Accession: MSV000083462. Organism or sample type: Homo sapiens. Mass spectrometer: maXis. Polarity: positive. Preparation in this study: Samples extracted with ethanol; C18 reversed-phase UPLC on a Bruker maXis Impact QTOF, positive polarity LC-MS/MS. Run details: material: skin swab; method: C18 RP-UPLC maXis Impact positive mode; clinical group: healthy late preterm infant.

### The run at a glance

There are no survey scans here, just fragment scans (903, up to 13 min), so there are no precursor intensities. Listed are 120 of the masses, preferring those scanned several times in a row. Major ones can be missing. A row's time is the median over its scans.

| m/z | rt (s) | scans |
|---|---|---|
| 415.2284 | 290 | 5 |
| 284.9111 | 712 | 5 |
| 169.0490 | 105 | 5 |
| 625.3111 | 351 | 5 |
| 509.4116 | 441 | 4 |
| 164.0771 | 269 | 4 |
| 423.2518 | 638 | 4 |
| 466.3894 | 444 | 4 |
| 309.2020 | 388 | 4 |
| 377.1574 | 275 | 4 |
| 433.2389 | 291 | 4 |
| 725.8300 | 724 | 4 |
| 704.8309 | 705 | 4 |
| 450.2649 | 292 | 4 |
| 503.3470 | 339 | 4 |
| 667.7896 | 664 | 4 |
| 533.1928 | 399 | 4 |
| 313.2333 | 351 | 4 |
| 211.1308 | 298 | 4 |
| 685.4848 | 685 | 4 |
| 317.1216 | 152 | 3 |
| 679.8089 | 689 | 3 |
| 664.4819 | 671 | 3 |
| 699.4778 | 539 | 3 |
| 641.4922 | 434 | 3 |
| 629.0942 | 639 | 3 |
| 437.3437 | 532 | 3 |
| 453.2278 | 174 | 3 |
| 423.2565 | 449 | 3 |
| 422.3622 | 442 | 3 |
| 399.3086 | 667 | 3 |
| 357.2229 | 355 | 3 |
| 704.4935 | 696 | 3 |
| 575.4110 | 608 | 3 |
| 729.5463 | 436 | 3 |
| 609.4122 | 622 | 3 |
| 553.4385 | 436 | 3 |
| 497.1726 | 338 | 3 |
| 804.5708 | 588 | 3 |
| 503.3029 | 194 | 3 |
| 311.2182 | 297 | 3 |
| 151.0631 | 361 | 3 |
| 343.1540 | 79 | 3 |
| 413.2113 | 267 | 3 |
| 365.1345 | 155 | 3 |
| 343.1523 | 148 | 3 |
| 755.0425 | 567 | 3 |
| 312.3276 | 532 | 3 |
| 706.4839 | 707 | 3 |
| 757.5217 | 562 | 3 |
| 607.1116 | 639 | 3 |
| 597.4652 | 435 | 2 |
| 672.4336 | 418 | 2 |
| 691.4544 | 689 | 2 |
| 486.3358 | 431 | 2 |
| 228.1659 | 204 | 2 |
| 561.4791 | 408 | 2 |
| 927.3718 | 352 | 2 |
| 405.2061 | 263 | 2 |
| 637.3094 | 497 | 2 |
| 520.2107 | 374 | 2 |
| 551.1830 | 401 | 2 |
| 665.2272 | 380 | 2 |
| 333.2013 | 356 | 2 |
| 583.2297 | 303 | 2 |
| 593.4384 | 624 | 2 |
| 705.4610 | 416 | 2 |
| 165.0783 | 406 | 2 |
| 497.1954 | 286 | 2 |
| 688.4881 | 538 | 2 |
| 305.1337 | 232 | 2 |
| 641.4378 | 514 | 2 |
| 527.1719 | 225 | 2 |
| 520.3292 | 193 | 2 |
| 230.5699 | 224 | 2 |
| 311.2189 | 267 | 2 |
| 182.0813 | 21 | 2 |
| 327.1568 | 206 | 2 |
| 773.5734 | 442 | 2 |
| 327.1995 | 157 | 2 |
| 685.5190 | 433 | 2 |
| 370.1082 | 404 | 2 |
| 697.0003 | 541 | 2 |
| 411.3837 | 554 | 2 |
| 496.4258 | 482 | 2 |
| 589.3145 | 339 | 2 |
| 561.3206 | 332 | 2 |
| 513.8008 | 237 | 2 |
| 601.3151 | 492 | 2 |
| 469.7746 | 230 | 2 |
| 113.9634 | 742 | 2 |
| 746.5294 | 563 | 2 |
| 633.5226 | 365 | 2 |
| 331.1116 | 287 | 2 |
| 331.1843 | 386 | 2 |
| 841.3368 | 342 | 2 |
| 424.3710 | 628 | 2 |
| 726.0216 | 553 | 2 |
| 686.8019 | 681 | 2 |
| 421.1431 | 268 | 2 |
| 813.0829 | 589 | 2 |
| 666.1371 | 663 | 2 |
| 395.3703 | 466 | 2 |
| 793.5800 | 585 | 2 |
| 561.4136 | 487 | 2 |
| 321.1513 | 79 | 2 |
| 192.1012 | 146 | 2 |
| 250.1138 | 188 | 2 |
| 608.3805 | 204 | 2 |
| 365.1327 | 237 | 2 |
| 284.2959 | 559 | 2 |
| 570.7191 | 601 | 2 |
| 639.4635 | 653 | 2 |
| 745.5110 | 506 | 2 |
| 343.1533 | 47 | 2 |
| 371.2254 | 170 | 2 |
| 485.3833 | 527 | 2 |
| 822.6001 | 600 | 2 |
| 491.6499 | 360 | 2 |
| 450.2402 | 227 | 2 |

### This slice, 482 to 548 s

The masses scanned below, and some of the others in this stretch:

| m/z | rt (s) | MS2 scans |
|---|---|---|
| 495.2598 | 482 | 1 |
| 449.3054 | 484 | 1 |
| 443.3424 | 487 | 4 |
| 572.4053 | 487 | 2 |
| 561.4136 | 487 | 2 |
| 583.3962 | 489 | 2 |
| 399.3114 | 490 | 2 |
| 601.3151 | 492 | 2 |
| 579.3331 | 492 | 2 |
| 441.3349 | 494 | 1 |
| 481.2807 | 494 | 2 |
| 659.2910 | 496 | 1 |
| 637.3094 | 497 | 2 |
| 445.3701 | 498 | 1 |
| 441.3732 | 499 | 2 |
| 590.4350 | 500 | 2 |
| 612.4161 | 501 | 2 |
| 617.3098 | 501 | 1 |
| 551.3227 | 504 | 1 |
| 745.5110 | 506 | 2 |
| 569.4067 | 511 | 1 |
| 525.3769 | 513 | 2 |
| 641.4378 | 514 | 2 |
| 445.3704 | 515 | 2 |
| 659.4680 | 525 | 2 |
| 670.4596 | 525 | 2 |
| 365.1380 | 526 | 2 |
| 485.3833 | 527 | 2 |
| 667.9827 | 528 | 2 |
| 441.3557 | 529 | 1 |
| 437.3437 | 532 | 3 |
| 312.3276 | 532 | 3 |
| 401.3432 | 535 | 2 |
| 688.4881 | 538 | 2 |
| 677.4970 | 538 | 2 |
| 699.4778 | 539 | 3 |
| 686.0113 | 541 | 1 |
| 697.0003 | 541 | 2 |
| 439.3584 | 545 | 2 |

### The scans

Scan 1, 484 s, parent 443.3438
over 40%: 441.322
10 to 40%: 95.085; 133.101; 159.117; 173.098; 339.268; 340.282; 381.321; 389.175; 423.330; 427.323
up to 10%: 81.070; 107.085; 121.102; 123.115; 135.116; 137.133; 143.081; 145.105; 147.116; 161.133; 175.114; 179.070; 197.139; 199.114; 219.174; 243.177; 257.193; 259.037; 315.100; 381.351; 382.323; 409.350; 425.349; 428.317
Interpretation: Fragments with one fitting formula: 137.133 C10H17+, 133.101 C10H13+, 121.102 C9H13+, 81.070 C6H9+.

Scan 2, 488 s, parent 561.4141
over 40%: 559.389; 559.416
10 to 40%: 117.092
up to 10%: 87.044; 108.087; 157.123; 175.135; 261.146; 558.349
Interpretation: Fragments with one fitting formula: 117.092 C6H13O2+, 87.044 C4H7O2+.

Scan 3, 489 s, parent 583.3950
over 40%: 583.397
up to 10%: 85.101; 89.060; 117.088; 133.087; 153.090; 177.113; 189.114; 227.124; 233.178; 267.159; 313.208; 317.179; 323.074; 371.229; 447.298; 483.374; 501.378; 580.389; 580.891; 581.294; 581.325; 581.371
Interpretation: Fragments with one fitting formula: 89.060 C4H9O2+, 85.101 C6H13+. Commonly read as 89.060 (polyethylene glycol unit), though other structures fit.

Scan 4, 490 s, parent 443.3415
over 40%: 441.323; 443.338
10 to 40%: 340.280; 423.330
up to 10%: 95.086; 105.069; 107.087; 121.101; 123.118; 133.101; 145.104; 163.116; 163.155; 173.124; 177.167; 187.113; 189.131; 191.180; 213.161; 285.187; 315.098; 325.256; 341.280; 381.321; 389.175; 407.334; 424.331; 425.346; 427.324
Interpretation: Ion formula probably C29H45O3+. The selected precursor is its M+2 isotope peak.

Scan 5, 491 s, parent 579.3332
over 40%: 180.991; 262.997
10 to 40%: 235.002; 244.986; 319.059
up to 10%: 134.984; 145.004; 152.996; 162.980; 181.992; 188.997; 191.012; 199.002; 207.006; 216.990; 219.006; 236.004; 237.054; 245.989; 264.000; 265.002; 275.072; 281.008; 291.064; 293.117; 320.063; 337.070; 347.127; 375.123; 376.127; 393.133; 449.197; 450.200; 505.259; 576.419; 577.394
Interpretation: Ion formula probably C28H52O10P+. A better scan would help confirm this.

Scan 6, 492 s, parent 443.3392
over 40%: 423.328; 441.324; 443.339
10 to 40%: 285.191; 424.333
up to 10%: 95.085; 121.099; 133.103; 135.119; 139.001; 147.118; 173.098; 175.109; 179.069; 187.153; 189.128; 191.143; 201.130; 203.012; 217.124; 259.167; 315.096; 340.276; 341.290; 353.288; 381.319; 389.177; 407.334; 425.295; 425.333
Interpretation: Ion formula probably C29H45O3+. The selected precursor is its M+2 isotope peak.

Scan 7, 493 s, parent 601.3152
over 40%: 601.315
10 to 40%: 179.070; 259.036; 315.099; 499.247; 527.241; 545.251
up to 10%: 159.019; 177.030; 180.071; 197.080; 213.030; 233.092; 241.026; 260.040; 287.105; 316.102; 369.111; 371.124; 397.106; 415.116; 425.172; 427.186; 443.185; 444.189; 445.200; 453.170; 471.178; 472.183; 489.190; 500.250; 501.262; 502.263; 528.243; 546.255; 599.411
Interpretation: Ion C28H51NaO10P+, likely [M+Na]+ of C28H51O10P; structure open. A better scan would help confirm this.
Peaks:
  179.070 C10H11O3+
  427.186 C19H33NaO7P+
  471.178 C20H33NaO9P+
  527.241 C24H41NaO9P+ (loss of C4H10O)
  545.251 C24H43NaO10P+ (loss of C4H8)
  601.315 C28H51NaO10P+ precursor

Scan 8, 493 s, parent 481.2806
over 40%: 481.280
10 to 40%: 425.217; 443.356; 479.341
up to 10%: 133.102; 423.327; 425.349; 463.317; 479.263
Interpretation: Ion formula probably C32H37N2O2+. A better scan would help confirm this.

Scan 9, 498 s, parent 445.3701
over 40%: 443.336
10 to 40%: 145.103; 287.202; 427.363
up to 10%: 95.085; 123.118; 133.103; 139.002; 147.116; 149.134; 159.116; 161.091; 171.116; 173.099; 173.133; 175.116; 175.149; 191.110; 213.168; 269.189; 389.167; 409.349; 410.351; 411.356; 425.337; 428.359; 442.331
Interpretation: Ion formula C29H49O3+; adduct and structure open. A better scan would help confirm this. Some main peaks are unassigned, so the spectrum may be mixed.

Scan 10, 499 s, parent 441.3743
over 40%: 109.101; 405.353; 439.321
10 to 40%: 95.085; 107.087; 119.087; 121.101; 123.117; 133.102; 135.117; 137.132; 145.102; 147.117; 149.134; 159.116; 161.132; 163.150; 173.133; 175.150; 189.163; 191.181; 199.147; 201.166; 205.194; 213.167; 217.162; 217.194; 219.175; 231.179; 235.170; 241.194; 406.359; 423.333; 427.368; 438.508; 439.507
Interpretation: Ion C30H49O2+, likely [M+H]+ of C30H48O2; structure open. A better scan would help confirm this.
Peaks:
  95.085 C7H11+
  107.087 C8H11+
  109.101 C8H13+
  119.087 C9H11+
  121.101 C9H13+
  123.117 C9H15+
  133.102 C10H13+
  135.117 C10H15+
  137.132 C10H17+
  145.102 C11H13+
  147.117 C11H15+
  159.116 C12H15+
  161.132 C12H17+
  173.133 C13H17+
  189.163 C14H21+
  191.181 C14H23+
  199.147 C15H19+
  205.194 C15H25+
  217.194 C16H25+
  219.175 C15H23O+
  235.170 C15H23O2+
  241.194 C18H25+
  405.353 C30H45+ (loss of 2 H2O)

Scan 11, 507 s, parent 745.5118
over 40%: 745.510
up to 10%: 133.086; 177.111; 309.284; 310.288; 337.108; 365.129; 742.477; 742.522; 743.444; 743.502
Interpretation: Ion formula probably C38H74NaO12+. This ion alone may not settle the call.

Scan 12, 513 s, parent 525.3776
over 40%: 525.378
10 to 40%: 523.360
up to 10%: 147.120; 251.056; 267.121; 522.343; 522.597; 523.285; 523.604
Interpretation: Ion C28H54NaO7+, likely [M+Na]+ of C28H54O7; structure open.

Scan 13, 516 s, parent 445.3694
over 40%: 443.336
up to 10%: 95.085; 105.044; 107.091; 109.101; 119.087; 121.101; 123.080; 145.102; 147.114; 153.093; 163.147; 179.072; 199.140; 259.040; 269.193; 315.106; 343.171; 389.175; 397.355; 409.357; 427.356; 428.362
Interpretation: Ion formula probably C29H49O3+. A better scan would help confirm this. Some main peaks are unassigned, so the spectrum may be mixed.

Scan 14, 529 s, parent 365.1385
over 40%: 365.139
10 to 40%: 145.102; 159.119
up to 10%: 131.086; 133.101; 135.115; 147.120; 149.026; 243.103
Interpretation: Ion formula probably C20H22NaO5+. A better scan would help confirm this.
Peaks:
  131.086 C10H11+
  133.101 C10H13+
  145.102 C11H13+
  243.103 C15H15O3+
  365.139 C20H22NaO5+ precursor

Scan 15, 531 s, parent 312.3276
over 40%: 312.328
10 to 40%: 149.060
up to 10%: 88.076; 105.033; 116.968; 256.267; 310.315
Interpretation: Ion formula C20H42NO+; adduct and structure open. A better scan would help confirm this.

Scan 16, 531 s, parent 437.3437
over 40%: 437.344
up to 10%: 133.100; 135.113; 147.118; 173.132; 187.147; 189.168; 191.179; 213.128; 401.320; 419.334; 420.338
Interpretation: Ion formula probably C30H45O2+.
Peaks:
  133.100 C10H13+
  147.118 C11H15+
  173.132 C13H17+
  187.147 C14H19+
  191.179 C14H23+
  213.128 C15H17O+
  401.320 C30H41+ (loss of 2 H2O)
  419.334 C30H43O+ (loss of H2O)
  437.344 C30H45O2+ precursor

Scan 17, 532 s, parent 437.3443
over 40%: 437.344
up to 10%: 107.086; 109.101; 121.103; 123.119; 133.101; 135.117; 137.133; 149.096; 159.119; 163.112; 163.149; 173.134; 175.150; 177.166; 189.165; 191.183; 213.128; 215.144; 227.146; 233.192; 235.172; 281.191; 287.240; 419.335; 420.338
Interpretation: Ion formula C30H45O2+; adduct and structure open. A better scan would help confirm this.

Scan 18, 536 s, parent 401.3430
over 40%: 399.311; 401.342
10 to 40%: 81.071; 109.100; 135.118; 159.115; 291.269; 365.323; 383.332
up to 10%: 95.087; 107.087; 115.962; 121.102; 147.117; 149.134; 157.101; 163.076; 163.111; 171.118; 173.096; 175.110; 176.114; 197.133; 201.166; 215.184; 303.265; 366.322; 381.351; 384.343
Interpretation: Ion formula C27H45O2+; adduct and structure open. A better scan would help confirm this.
Possible structures for C27H44O2 [M+H]+ (probability):
  7-Oxocholesterol, CC(C)CCCC(C)C1CCC2C3C(=O)C=C4CC(O)CCC4(C)C3CCC12C (23%)
  alfacalcidol, C=C1C(=CC=C2CCCC3(C)C2CCC3C(C)CCCC(C)C)CC(O)CC1O (11%)
  CC(C)CCCC(C)C1CCC2C3CC=C4CC(O)CC(=O)C4(C)C3CCC12C (5%)
  other (61%)
Peaks:
  81.071 C6H9+
  95.087 C7H11+
  107.087 C8H11+
  109.100 C8H13+
  121.102 C9H13+
  135.118 C10H15+
  147.117 C11H15+
  149.134 C11H17+
  157.101 C12H13+
  159.115 C12H15+
  163.076 C10H11O2+
  163.111 C11H15O+
  171.118 C13H15+
  173.096 C12H13O+
  175.110 C12H15O+
  197.133 C15H17+
  291.269 C20H35O+
  303.265 C21H35O+ (loss of C6H10O)
  365.323 C27H41+ (loss of 2 H2O)
  383.332 C27H43O+ (loss of H2O)
  401.342 C27H45O2+ precursor

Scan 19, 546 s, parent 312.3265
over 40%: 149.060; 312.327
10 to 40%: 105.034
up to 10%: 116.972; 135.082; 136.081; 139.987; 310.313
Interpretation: Ion formula C20H42NO+; adduct and structure open. A better scan would help confirm this.

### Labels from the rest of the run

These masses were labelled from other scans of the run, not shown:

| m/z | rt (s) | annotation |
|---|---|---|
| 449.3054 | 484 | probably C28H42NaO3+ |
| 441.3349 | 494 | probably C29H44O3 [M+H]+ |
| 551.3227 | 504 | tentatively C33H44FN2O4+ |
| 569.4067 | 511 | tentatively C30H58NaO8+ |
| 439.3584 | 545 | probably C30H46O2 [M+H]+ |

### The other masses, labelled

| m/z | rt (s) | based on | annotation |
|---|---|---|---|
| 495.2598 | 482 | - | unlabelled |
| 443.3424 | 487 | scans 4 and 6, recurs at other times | perhaps an isotope peak of C29H45O3+ (perhaps background, or a peak's tail) |
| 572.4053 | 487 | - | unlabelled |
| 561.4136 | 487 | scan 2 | unlabelled |
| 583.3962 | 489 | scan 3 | unlabelled |
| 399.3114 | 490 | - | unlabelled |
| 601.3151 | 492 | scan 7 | probably C28H51O10P [M+Na]+ |
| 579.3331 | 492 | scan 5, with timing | probably [M+H]+ of the molecule that gives 601.3151 (C28H51O10P) |
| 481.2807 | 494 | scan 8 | tentatively C32H37N2O2+ |
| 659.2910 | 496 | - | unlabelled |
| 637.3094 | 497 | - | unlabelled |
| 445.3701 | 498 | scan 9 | probably C29H49O3+ (the spectrum may be mixed) |
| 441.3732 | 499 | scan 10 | probably C30H48O2 [M+H]+ |
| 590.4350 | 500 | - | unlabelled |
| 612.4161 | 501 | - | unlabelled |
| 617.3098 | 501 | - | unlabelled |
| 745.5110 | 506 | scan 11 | tentatively C38H74NaO12+ |
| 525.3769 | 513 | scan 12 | probably C28H54O7 [M+Na]+ |
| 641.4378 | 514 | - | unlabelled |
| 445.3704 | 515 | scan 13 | tentatively C29H49O3+ (the spectrum may be mixed) |
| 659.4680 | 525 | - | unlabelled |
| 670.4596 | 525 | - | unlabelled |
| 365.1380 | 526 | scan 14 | tentatively C20H22NaO5+ |
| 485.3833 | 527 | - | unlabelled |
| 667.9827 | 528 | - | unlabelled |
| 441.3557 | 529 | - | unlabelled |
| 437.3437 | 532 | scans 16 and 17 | tentatively C30H45O2+ |
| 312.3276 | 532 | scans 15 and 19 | probably C20H42NO+ |
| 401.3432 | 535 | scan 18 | probably C27H45O2+ |
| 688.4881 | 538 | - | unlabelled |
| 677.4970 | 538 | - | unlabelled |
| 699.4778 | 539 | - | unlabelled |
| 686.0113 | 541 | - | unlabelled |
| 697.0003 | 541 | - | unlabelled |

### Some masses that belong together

- At 492 s, 2 masses probably come from one molecule, C28H51O10P: 601.3151 [M+Na]+ and 579.3331 [M+H]+.